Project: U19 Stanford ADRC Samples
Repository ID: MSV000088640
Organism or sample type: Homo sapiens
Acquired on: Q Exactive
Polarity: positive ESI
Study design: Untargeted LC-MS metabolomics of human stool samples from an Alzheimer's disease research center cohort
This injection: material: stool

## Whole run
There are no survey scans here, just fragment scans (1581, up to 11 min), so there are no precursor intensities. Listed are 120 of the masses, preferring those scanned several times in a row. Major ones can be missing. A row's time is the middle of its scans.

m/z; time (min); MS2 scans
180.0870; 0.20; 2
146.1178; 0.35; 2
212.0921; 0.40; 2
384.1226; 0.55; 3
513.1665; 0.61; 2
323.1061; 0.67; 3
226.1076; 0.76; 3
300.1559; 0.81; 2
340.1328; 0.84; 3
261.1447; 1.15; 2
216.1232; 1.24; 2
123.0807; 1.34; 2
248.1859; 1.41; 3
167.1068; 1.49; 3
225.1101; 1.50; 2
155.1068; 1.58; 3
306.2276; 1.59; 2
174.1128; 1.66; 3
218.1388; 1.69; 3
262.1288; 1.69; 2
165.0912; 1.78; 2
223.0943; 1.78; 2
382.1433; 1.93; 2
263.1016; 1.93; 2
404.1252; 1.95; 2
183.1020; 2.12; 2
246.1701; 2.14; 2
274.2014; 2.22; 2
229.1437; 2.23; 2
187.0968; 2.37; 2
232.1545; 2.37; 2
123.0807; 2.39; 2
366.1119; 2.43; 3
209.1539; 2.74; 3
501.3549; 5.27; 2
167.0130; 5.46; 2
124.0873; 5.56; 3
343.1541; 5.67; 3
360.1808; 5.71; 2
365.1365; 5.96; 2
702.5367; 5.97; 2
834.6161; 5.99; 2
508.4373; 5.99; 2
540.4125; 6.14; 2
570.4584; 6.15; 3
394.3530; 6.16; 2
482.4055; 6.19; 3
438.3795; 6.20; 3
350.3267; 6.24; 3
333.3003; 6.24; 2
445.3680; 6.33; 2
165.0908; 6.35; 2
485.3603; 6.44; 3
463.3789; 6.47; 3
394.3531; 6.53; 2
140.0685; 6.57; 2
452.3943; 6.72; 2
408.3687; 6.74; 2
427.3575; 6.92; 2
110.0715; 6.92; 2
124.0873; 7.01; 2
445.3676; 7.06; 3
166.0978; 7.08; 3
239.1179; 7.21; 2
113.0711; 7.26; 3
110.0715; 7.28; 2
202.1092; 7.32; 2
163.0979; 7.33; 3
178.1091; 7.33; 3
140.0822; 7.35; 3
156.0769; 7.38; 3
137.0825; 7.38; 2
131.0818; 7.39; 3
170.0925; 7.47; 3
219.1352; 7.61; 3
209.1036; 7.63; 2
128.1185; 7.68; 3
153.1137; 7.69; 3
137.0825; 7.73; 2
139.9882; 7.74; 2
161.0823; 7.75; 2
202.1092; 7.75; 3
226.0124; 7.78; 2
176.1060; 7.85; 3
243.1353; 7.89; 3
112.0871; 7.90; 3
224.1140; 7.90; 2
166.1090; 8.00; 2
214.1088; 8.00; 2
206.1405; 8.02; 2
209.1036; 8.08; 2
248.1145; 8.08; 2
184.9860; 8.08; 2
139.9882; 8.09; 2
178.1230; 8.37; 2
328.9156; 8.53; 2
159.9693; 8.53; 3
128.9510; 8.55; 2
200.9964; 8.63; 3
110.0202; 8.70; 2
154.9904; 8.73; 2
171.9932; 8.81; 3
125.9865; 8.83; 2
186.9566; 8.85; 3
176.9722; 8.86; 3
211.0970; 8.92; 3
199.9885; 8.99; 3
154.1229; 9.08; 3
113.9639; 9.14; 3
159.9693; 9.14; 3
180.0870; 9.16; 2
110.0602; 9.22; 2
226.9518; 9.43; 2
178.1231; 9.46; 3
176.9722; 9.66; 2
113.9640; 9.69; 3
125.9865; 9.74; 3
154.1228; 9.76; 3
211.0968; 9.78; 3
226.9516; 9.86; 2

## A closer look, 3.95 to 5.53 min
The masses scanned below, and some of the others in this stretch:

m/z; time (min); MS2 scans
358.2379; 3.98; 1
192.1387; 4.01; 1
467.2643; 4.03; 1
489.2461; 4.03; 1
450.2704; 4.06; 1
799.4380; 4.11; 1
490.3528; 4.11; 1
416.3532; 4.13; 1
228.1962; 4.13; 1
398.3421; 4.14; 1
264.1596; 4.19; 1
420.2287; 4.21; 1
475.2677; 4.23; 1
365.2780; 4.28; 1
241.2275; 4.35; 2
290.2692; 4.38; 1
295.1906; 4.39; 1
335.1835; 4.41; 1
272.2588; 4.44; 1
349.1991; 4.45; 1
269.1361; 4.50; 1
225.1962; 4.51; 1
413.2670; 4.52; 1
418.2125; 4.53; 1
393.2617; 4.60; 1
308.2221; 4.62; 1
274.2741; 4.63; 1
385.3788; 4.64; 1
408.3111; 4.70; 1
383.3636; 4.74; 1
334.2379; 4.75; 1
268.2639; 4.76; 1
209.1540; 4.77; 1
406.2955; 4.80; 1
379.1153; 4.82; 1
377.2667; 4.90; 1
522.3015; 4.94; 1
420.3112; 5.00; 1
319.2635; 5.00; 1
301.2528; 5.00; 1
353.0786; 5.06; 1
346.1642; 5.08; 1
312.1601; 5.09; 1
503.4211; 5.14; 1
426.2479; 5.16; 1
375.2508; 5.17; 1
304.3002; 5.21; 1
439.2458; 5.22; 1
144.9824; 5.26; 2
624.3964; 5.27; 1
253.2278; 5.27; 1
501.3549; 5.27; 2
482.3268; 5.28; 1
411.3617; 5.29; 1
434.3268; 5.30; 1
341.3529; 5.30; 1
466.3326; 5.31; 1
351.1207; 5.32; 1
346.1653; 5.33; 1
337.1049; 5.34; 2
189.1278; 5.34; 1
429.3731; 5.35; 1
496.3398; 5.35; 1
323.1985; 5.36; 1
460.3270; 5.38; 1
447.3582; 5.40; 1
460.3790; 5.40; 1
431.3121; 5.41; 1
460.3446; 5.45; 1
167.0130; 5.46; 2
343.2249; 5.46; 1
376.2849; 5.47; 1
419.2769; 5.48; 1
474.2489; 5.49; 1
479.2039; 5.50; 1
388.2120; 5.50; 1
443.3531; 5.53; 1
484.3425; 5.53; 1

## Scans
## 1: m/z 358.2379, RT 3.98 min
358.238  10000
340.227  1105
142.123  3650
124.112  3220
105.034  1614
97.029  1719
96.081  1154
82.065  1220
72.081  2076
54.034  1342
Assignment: Putatively oxybutynin (C22H31NO3, [M+H]+): CCN(CC)CC#CCOC(=O)C(O)(c1ccccc1)C1CCCCC1 Regioisomers cannot be ruled out by MS2. Belongs to Benzenoids / Benzene and substituted derivatives.
Peaks:
  m/z 54.034 C3H4N+
  m/z 72.081 C4H10N+ from *N(CC)CC
  m/z 82.065 C5H8N+
  m/z 96.081 C6H10N+
  m/z 97.029 C5H5O2+
  m/z 105.034 C7H5O+
  m/z 124.112 C8H14N+ from *CC#CCN(CC)CC
  m/z 142.123 C8H16NO+ from *OCC#CCN(CC)CC
  m/z 340.227 C22H30NO2+
  m/z 358.238 precursor

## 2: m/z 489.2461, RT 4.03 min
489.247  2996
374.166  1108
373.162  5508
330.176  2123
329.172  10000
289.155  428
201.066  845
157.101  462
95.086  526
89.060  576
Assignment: Likely formula C25H38O8 ([M+Na]+, ion C25H38NaO8+).
Ranked candidates for C25H38O8 [M+Na]+:
  CCC(C)(C)C(=O)OC1CC(C(=O)O)C=C2C=CC(C)C(CCC(O)CC(O)CC(=O)O)C21 23%
  none of these 77%
Peaks:
  m/z 89.060 C4H9O2+
  m/z 95.086 C7H11+
  m/z 157.101 C12H13+
  m/z 329.172 C18H26NaO4+
  m/z 373.162 C19H26NaO6+
  m/z 489.247 precursor

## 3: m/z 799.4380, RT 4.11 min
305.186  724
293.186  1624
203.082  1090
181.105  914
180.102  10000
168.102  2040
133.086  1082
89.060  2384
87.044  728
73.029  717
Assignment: Low-mass fragments fit 133.086 C6H13O3+, 89.060 C4H9O2+, 87.044 C4H7O2+, 73.029 C3H5O2+. Possible markers: 89.060 (polyethylene glycol unit).

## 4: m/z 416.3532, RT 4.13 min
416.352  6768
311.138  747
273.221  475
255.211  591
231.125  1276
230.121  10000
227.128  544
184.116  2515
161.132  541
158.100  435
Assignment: Best ion formula, uncertain: C27H46NO2+. Some main peaks are unassigned, so the spectrum may be mixed.

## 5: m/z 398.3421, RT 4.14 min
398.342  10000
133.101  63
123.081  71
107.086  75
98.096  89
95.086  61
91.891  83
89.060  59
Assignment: [M+H]+ of C27H43NO; best candidate, uncertain: Solanidine, CC1CCC2C(C)C3C(CC4C5CC=C6CC(O)CCC6(C)C5CCC43C)N2C1. Likely class: Steroids and steroid derivatives.
Ranked candidates:
  Solanidine, CC1CCC2C(C)C3C(CC4C5CC=C6CC(O)CCC6(C)C5CCC43C)N2C1 as [M+H]+ 53%
  CC(CCCC(C)(C)N)C1CCC2C3C=CC4=CC(=O)CCC4(C)C3CCC12C as [M+H]+ 9%
  Teinemine, CC1CCC(C(C)C2C(O)CC3C4CC=C5CC(O)CCC5(C)C4CCC32C)NC1 as [M+H-H2O]+ 3%
  none of these 35%
Peaks:
  m/z 95.086 C7H11+
  m/z 98.096 C6H12N+
  m/z 107.086 C8H11+
  m/z 123.081 C8H11O+
  m/z 133.101 C10H13+
  m/z 398.342 precursor

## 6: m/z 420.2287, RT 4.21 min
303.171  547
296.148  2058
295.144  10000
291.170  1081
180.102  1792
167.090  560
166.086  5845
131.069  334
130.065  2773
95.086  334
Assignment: Best ion formula, uncertain: C25H30N3O3+.
Peaks:
  m/z 130.065 C9H8N+
  m/z 166.086 C9H12NO2+
  m/z 180.102 C10H14NO2+
  m/z 291.170 C16H23N2O3+
  m/z 295.144 C18H19N2O2+
  m/z 303.171 C17H23N2O3+

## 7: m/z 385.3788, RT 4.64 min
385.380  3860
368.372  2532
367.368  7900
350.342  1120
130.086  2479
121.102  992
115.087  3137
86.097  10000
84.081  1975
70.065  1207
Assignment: Likely formula C23H48N2O2 ([M+H]+, ion C23H49N2O2+).
Ranked candidates for C23H48N2O2 [M+H]+:
  CCCCCCC(O)CCCCCCCCCCC(=O)NCCCCCN (in silico) 6%
  CCCCCCCCC(O)CCCCCCCCC(=O)NCCCCCN (in silico) 3%
  CCCCCCCCCCCC(O)CCCCCC(=O)NCCCCCN (in silico) 3%
  CCCCCCCCCC(O)CCCCCCCC(=O)NCCCCCN (in silico) 3%
  none of these 85%
Peaks:
  m/z 70.065 C4H8N+
  m/z 84.081 C5H10N+
  m/z 86.097 C5H12N+
  m/z 115.087 C5H11N2O+
  m/z 121.102 C9H13+
  m/z 130.086 C6H12NO2+
  m/z 350.342 C23H44NO+
  m/z 367.368 C23H47N2O+
  m/z 385.380 precursor

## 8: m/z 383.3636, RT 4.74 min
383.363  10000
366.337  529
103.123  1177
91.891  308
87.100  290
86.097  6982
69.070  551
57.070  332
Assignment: Likely formula C23H46N2O2 ([M+H]+, ion C23H47N2O2+).
Peaks:
  m/z 57.070 C4H9+
  m/z 69.070 C5H9+
  m/z 86.097 C5H12N+
  m/z 103.123 C5H15N2+
  m/z 366.337 C23H44NO2+
  m/z 383.363 precursor

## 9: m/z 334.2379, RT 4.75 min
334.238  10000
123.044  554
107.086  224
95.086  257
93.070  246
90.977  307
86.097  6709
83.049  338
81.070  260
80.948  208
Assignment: Likely formula C20H31NO3 ([M+H]+, ion C20H32NO3+). Likely class: Piperidines.
Ranked candidates for C20H31NO3 [M+H]+:
  O=C(CCCCCCCCc1ccc(O)c(O)c1)N1CCCCC1 (in silico) 22%
  none of these 78%
Peaks:
  m/z 83.049 C5H7O+
  m/z 86.097 C5H12N+
  m/z 123.044 C7H7O2+
  m/z 334.238 precursor

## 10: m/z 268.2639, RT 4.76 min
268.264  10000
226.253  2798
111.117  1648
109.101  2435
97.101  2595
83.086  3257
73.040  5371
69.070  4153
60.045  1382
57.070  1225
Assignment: The ion is C17H34NO+. This scan alone may not settle the call.
Ranked candidates for C17H33NO [M+H]+:
  N-[(E)-pentadec-2-enyl]acetamide, CCCCCCCCCCCCC=CCNC(C)=O 11%
  none of these 89%
Peaks:
  m/z 57.070 C4H9+
  m/z 60.045 C2H6NO+
  m/z 69.070 C5H9+
  m/z 83.086 C6H11+
  m/z 97.101 C7H13+
  m/z 109.101 C8H13+
  m/z 111.117 C8H15+
  m/z 226.253 C15H32N+
  m/z 268.264 precursor

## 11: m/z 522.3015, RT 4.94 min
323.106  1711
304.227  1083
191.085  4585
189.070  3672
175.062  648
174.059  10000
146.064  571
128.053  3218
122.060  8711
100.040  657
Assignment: Low-mass fragments fit 122.060 C7H8NO+, 100.040 C4H6NO2+.

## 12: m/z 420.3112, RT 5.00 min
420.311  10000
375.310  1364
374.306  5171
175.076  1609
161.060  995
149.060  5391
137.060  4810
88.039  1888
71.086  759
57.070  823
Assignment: Likely formula C25H41NO4 ([M+H]+, ion C25H42NO4+).
Peaks:
  m/z 57.070 C4H9+
  m/z 71.086 C5H11+
  m/z 88.039 C3H6NO2+
  m/z 137.060 C8H9O2+
  m/z 149.060 C9H9O2+
  m/z 161.060 C10H9O2+
  m/z 175.076 C11H11O2+
  m/z 374.306 C24H40NO2+
  m/z 420.311 precursor

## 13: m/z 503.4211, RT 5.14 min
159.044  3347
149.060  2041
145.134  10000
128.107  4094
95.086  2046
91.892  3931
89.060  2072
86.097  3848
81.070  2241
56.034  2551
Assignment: Likely formula C31H54N2O3 ([M+H]+, ion C31H55N2O3+).
Peaks:
  m/z 81.070 C6H9+
  m/z 86.097 C5H12N+
  m/z 95.086 C7H11+
  m/z 128.107 C7H14NO+
  m/z 145.134 C7H17N2O+
  m/z 149.060 C9H9O2+
  m/z 159.044 C10H7O2+

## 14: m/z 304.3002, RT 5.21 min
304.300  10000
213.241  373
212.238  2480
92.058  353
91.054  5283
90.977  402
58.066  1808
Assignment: The ion is C21H38N+. Likely class: Benzene and substituted derivatives.
Peaks:
  m/z 58.066 C3H8N+
  m/z 91.054 C7H7+
  m/z 212.238 C14H30N+
  m/z 304.300 precursor

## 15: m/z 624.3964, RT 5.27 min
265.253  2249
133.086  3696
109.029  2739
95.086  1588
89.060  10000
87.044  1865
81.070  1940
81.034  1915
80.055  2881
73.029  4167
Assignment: Tentative formulas, best first: C30H58NO12+, score 0.69. Assuming C30H58NO12+: fragment formulas: 265.253 C18H33O+, 133.086 C6H13O3+, 109.029 C6H5O2+, 95.086 C7H11+, 89.060 C4H9O2+, 87.044 C4H7O2+, 81.070 C6H9+, 81.034 C5H5O+, 73.029 C3H5O2+.

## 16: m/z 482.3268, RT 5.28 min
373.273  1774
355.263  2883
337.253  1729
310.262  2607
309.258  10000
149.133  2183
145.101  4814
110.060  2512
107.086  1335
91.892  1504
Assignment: Low-mass fragments fit 149.133 C11H17+, 145.101 C11H13+, 110.060 C6H8NO+, 107.086 C8H11+.

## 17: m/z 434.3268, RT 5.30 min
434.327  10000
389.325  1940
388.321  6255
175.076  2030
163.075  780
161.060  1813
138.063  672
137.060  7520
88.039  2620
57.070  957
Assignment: Likely formula C26H43NO4 ([M+H]+, ion C26H44NO4+).
Peaks:
  m/z 57.070 C4H9+
  m/z 88.039 C3H6NO2+
  m/z 137.060 C8H9O2+
  m/z 161.060 C10H9O2+
  m/z 163.075 C10H11O2+
  m/z 175.076 C11H11O2+
  m/z 388.321 C25H42NO2+
  m/z 434.327 precursor

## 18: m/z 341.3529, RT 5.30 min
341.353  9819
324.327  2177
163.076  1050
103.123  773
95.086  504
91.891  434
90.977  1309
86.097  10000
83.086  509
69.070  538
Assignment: Likely formula C21H44N2O ([M+H]+, ion C21H45N2O+). Likely class: Fatty Acyls.
Ranked candidates for C21H44N2O [M+H]+:
  N-(5-aminopentyl)hexadecanamide, CCCCCCCCCCCCCCCC(=O)NCCCCCN (in silico) 11%
  none of these 89%
Peaks:
  m/z 69.070 C5H9+
  m/z 83.086 C6H11+
  m/z 86.097 C5H12N+
  m/z 95.086 C7H11+
  m/z 103.123 C5H15N2+
  m/z 324.327 C21H42NO+
  m/z 341.353 precursor

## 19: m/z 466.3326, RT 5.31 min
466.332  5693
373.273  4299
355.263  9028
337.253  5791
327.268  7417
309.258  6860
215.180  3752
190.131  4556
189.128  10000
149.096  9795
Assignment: Formula C30H43NO3 ([M+H]+), rings plus double bonds: 10. No structure assigned.
Peaks:
  m/z 149.096 C10H13O+
  m/z 189.128 C13H17O+
  m/z 215.180 C16H23+
  m/z 309.258 C23H33+
  m/z 327.268 C23H35O+
  m/z 337.253 C24H33O+
  m/z 355.263 C24H35O2+
  m/z 373.273 C24H37O3+
  m/z 466.332 precursor

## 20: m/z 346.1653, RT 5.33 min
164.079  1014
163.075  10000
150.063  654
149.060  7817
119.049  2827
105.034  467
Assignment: [M+NH4]+ of C19H20O5; a weak lead is 2-(2-benzoyloxyethoxy)ethyl 4-methylbenzoate, Cc1ccc(C(=O)OCCOCCOC(=O)c2ccccc2)cc1 or something close to it. Likely class: Benzene and substituted derivatives.
Ranked candidates for C19H20O5 [M+NH4]+:
  2-(2-benzoyloxyethoxy)ethyl 4-methylbenzoate, Cc1ccc(C(=O)OCCOCCOC(=O)c2ccccc2)cc1 39%
  Cc1cccc(C(=O)OCCOCCOC(=O)c2ccccc2)c1 (in silico) 4%
  none of these 57%
Peaks:
  m/z 105.034 C7H5O+
  m/z 119.049 C8H7O+
  m/z 149.060 C9H9O2+
  m/z 163.075 C10H11O2+

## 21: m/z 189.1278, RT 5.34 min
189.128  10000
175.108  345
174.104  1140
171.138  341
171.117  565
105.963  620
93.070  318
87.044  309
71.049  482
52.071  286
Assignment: Likely formula C13H16O ([M+H]+, ion C13H17O+).
Ranked candidates for C13H16O [M+H]+:
  12-methyl-5-oxatricyclo[7.3.1.02,6]trideca-1,6,8-triene, CC1CCC2=CC=C3OCCC3=C1C2 26%
  2,6,6-trimethyl-2H-cyclohepta[b]pyran, CC1C=CC2=CC(C)(C)C=CC=C2O1 8%
  5,6,7,8-tetramethyl-7H-chromene, CC1=C(C)C(C)C(C)=C2OC=CC=C12 7%
  none of these 59%
Peaks:
  m/z 71.049 C4H7O+
  m/z 93.070 C7H9+
  m/z 171.117 C13H15+
  m/z 174.104 C12H14O+•
  m/z 189.128 precursor

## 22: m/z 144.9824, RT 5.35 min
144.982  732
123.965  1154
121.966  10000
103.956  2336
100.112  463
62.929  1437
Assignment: Reads as inorganic or metal-containing ion.

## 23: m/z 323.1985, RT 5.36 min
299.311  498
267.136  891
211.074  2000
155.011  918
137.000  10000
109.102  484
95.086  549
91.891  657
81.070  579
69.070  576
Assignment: [M+H]+ of C15H31O5P; best candidate, uncertain: butyl 3-dibutoxyphosphorylpropanoate, CCCCOC(=O)CCP(=O)(OCCCC)OCCCC.
Ranked candidates for C15H31O5P [M+H]+:
  butyl 3-dibutoxyphosphorylpropanoate, CCCCOC(=O)CCP(=O)(OCCCC)OCCCC 69%
  none of these 31%
Peaks:
  m/z 69.070 C5H9+
  m/z 81.070 C6H9+
  m/z 95.086 C7H11+
  m/z 109.102 C8H13+
  m/z 137.000 C3H6O4P+
  m/z 155.011 C3H8O5P+
  m/z 211.074 C7H16O5P+
  m/z 267.136 C11H24O5P+

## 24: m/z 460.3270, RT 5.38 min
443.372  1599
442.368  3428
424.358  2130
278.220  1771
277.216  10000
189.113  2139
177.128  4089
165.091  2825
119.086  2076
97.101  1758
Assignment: Low-mass fragments fit 119.086 C9H11+, 97.101 C7H13+.

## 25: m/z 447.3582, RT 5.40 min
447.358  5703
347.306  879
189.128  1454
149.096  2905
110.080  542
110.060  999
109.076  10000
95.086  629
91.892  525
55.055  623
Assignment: Likely formula C27H46N2O3 ([M+H]+, ion C27H47N2O3+).
Peaks:
  m/z 55.055 C4H7+
  m/z 95.086 C7H11+
  m/z 109.076 C6H9N2+
  m/z 110.060 C6H8NO+
  m/z 149.096 C10H13O+
  m/z 189.128 C13H17O+
  m/z 347.306 C22H39N2O+
  m/z 447.358 precursor

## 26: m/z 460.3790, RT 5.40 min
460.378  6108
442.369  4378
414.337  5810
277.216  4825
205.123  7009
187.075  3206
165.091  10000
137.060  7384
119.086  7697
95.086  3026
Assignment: Best ion formula, uncertain: C29H50NO3+.
Peaks:
  m/z 95.086 C7H11+
  m/z 119.086 C9H11+
  m/z 137.060 C8H9O2+
  m/z 165.091 C10H13O2+
  m/z 187.075 C12H11O2+
  m/z 205.123 C13H17O2+
  m/z 277.216 C18H29O2+
  m/z 414.337 C27H44NO2+
  m/z 442.369 C29H48NO2+
  m/z 460.378 precursor

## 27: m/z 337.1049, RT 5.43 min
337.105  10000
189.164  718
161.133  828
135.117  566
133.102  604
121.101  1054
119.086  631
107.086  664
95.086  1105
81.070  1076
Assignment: Likely formula C18H18O5 ([M+Na]+, ion C18H18NaO5+).
Peaks:
  m/z 81.070 C6H9+
  m/z 95.086 C7H11+
  m/z 107.086 C8H11+
  m/z 119.086 C9H11+
  m/z 121.101 C9H13+
  m/z 133.102 C10H13+
  m/z 135.117 C10H15+
  m/z 337.105 precursor

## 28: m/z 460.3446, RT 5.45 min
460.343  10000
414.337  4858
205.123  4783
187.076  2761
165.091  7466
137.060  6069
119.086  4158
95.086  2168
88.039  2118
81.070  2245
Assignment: Best ion formula, uncertain: C28H46NO4+.
Peaks:
  m/z 81.070 C6H9+
  m/z 88.039 C3H6NO2+
  m/z 95.086 C7H11+
  m/z 119.086 C9H11+
  m/z 137.060 C8H9O2+
  m/z 165.091 C10H13O2+
  m/z 187.076 C12H11O2+
  m/z 205.123 C13H17O2+
  m/z 414.337 C27H44NO2+
  m/z 460.343 precursor

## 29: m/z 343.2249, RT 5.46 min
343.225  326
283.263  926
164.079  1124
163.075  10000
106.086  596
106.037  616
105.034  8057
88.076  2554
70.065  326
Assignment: Low-mass fragments fit 106.086 C4H12NO2+, 88.076 C4H10NO+.

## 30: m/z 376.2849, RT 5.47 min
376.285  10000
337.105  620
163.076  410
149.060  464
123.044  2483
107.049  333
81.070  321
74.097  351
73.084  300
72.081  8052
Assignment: Best ion formula, uncertain: C23H38NO3+.
Peaks:
  m/z 72.081 C4H10N+
  m/z 74.097 C4H12N+
  m/z 107.049 C7H7O+
  m/z 123.044 C7H7O2+
  m/z 149.060 C9H9O2+
  m/z 163.076 C10H11O2+
  m/z 376.285 precursor

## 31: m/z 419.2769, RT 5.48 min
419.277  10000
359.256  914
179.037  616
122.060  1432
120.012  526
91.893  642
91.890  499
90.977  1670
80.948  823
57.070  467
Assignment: The ion is C23H40NaO5+. This scan alone may not settle the call.

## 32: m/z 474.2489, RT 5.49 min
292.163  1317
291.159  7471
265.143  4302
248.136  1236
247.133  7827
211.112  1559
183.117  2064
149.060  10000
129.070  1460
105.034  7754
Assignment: Likely formula C26H32O7 ([M+NH4]+, ion C26H36NO7+).
Peaks:
  m/z 105.034 C7H5O+
  m/z 129.070 C10H9+
  m/z 149.060 C9H9O2+
  m/z 183.117 C14H15+
  m/z 211.112 C15H15O+
  m/z 247.133 C15H19O3+
  m/z 265.143 C15H21O4+
  m/z 291.159 C17H23O4+

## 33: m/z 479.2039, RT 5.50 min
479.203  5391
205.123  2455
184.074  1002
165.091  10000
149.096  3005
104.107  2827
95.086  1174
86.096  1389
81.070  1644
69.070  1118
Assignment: Comes out with scan 32, and together they fit one molecule, C26H32O7, as [M+NH4]+ there and [M+Na]+ here. From this scan alone: Tentative formulas, best first: C23H31N2O9+, score 0.15; C24H35N2O4S2+, score 0.10. Low-mass fragments fit 149.096 C10H13O+, 104.107 C5H14NO+, 95.086 C7H11+, 86.096 C5H12N+, 81.070 C6H9+, 69.070 C5H9+. Possible markers: 104.107 (choline).

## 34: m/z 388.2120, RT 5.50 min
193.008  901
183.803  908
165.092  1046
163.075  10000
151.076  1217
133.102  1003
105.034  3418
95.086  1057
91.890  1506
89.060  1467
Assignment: Best ion formula, uncertain: C22H30NO5+.
Peaks:
  m/z 95.086 C7H11+
  m/z 105.034 C7H5O+
  m/z 133.102 C10H13+
  m/z 151.076 C9H11O2+
  m/z 163.075 C10H11O2+
  m/z 165.092 C10H13O2+

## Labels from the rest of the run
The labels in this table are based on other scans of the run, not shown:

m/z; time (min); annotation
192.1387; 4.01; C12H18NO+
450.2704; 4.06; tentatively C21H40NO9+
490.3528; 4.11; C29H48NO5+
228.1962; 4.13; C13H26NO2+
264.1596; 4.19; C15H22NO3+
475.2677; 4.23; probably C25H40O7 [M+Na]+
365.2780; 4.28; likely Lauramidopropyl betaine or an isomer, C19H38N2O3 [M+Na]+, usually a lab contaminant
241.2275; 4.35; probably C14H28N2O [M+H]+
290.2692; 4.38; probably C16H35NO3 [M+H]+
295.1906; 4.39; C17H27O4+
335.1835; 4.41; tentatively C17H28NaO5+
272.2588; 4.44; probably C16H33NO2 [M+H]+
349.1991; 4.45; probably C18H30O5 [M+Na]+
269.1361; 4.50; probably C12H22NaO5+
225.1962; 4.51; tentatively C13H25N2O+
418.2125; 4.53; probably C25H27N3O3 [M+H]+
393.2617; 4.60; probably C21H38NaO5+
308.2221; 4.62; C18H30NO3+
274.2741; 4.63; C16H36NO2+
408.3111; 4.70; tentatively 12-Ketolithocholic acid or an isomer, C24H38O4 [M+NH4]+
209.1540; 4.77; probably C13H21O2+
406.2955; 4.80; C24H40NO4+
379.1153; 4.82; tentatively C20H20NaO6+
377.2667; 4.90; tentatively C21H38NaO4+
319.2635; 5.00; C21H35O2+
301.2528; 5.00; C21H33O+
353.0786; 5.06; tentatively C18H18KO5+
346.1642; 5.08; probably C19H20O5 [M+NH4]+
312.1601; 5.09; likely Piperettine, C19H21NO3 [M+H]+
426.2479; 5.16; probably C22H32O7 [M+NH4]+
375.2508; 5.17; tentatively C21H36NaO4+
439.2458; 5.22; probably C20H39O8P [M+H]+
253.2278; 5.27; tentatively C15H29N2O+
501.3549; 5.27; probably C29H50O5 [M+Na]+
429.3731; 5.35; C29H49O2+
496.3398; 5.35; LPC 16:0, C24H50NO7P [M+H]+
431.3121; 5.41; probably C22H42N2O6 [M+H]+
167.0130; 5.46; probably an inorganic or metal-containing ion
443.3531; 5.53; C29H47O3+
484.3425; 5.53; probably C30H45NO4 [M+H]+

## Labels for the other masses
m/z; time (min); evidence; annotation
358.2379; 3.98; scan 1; putatively oxybutynin, C22H31NO3 [M+H]+
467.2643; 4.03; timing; probably [M+H]+ of the molecule that gives 489.2461 (C25H38O8)
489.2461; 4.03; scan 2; probably C25H38O8 [M+Na]+
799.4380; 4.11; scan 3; no label
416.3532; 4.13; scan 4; tentatively C27H46NO2+ (the spectrum may be mixed)
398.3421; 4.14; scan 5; tentatively Solanidine, C27H43NO [M+H]+
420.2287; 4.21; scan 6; tentatively C25H30N3O3+
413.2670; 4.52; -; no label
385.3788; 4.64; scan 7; probably C23H48N2O2 [M+H]+
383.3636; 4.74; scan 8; probably C23H46N2O2 [M+H]+
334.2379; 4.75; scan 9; probably C20H31NO3 [M+H]+
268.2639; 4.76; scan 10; probably C17H34NO+
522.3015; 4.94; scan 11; no label
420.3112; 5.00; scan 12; probably C25H41NO4 [M+H]+
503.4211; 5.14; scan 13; probably C31H54N2O3 [M+H]+
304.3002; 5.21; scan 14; C21H38N+
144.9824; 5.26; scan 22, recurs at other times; probably an inorganic or metal-containing ion (perhaps background, or a peak's tail)
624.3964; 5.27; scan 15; no label
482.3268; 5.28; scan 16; no label
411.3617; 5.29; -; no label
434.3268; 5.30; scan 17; probably C26H43NO4 [M+H]+
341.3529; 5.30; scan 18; probably C21H44N2O [M+H]+
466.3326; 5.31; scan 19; probably C30H43NO3 [M+H]+
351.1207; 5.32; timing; probably [M+Na]+ of the molecule that gives 346.1653 (tentatively 2-(2-benzoyloxyethoxy)ethyl 4-methylbenzoate or an isomer), usually a lab contaminant
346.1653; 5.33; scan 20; tentatively 2-(2-benzoyloxyethoxy)ethyl 4-methylbenzoate or an isomer, C19H20O5 [M+NH4]+, usually a lab contaminant
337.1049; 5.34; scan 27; probably C18H18O5 [M+Na]+
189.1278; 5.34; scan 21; probably C13H16O [M+H]+
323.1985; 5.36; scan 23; tentatively butyl 3-dibutoxyphosphorylpropanoate, C15H31O5P [M+H]+, usually a lab contaminant
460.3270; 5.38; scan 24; no label
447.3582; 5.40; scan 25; probably C27H46N2O3 [M+H]+
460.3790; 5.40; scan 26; tentatively C29H50NO3+
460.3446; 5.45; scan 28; tentatively C28H46NO4+
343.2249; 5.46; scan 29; no label
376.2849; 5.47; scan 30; tentatively C23H38NO3+
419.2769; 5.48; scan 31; probably C23H40NaO5+
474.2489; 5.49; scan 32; probably C26H32O7 [M+NH4]+
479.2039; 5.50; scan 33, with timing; probably [M+Na]+ of the molecule that gives 474.2489 (C26H32O7)
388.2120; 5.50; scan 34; tentatively C22H30NO5+

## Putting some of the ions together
- At 4.03 min, 2 masses probably come from one molecule, C25H38O8: 489.2461 [M+Na]+ and 467.2643 [M+H]+.
- At 5.33 min, 2 masses probably come from one molecule, tentatively 2-(2-benzoyloxyethoxy)ethyl 4-methylbenzoate or an isomer (C19H20O5), usually a lab contaminant: 346.1653 [M+NH4]+ and 351.1207 [M+Na]+.
- At 5.49 min, 2 masses probably come from one molecule, C26H32O7: 474.2489 [M+NH4]+ and 479.2039 [M+Na]+.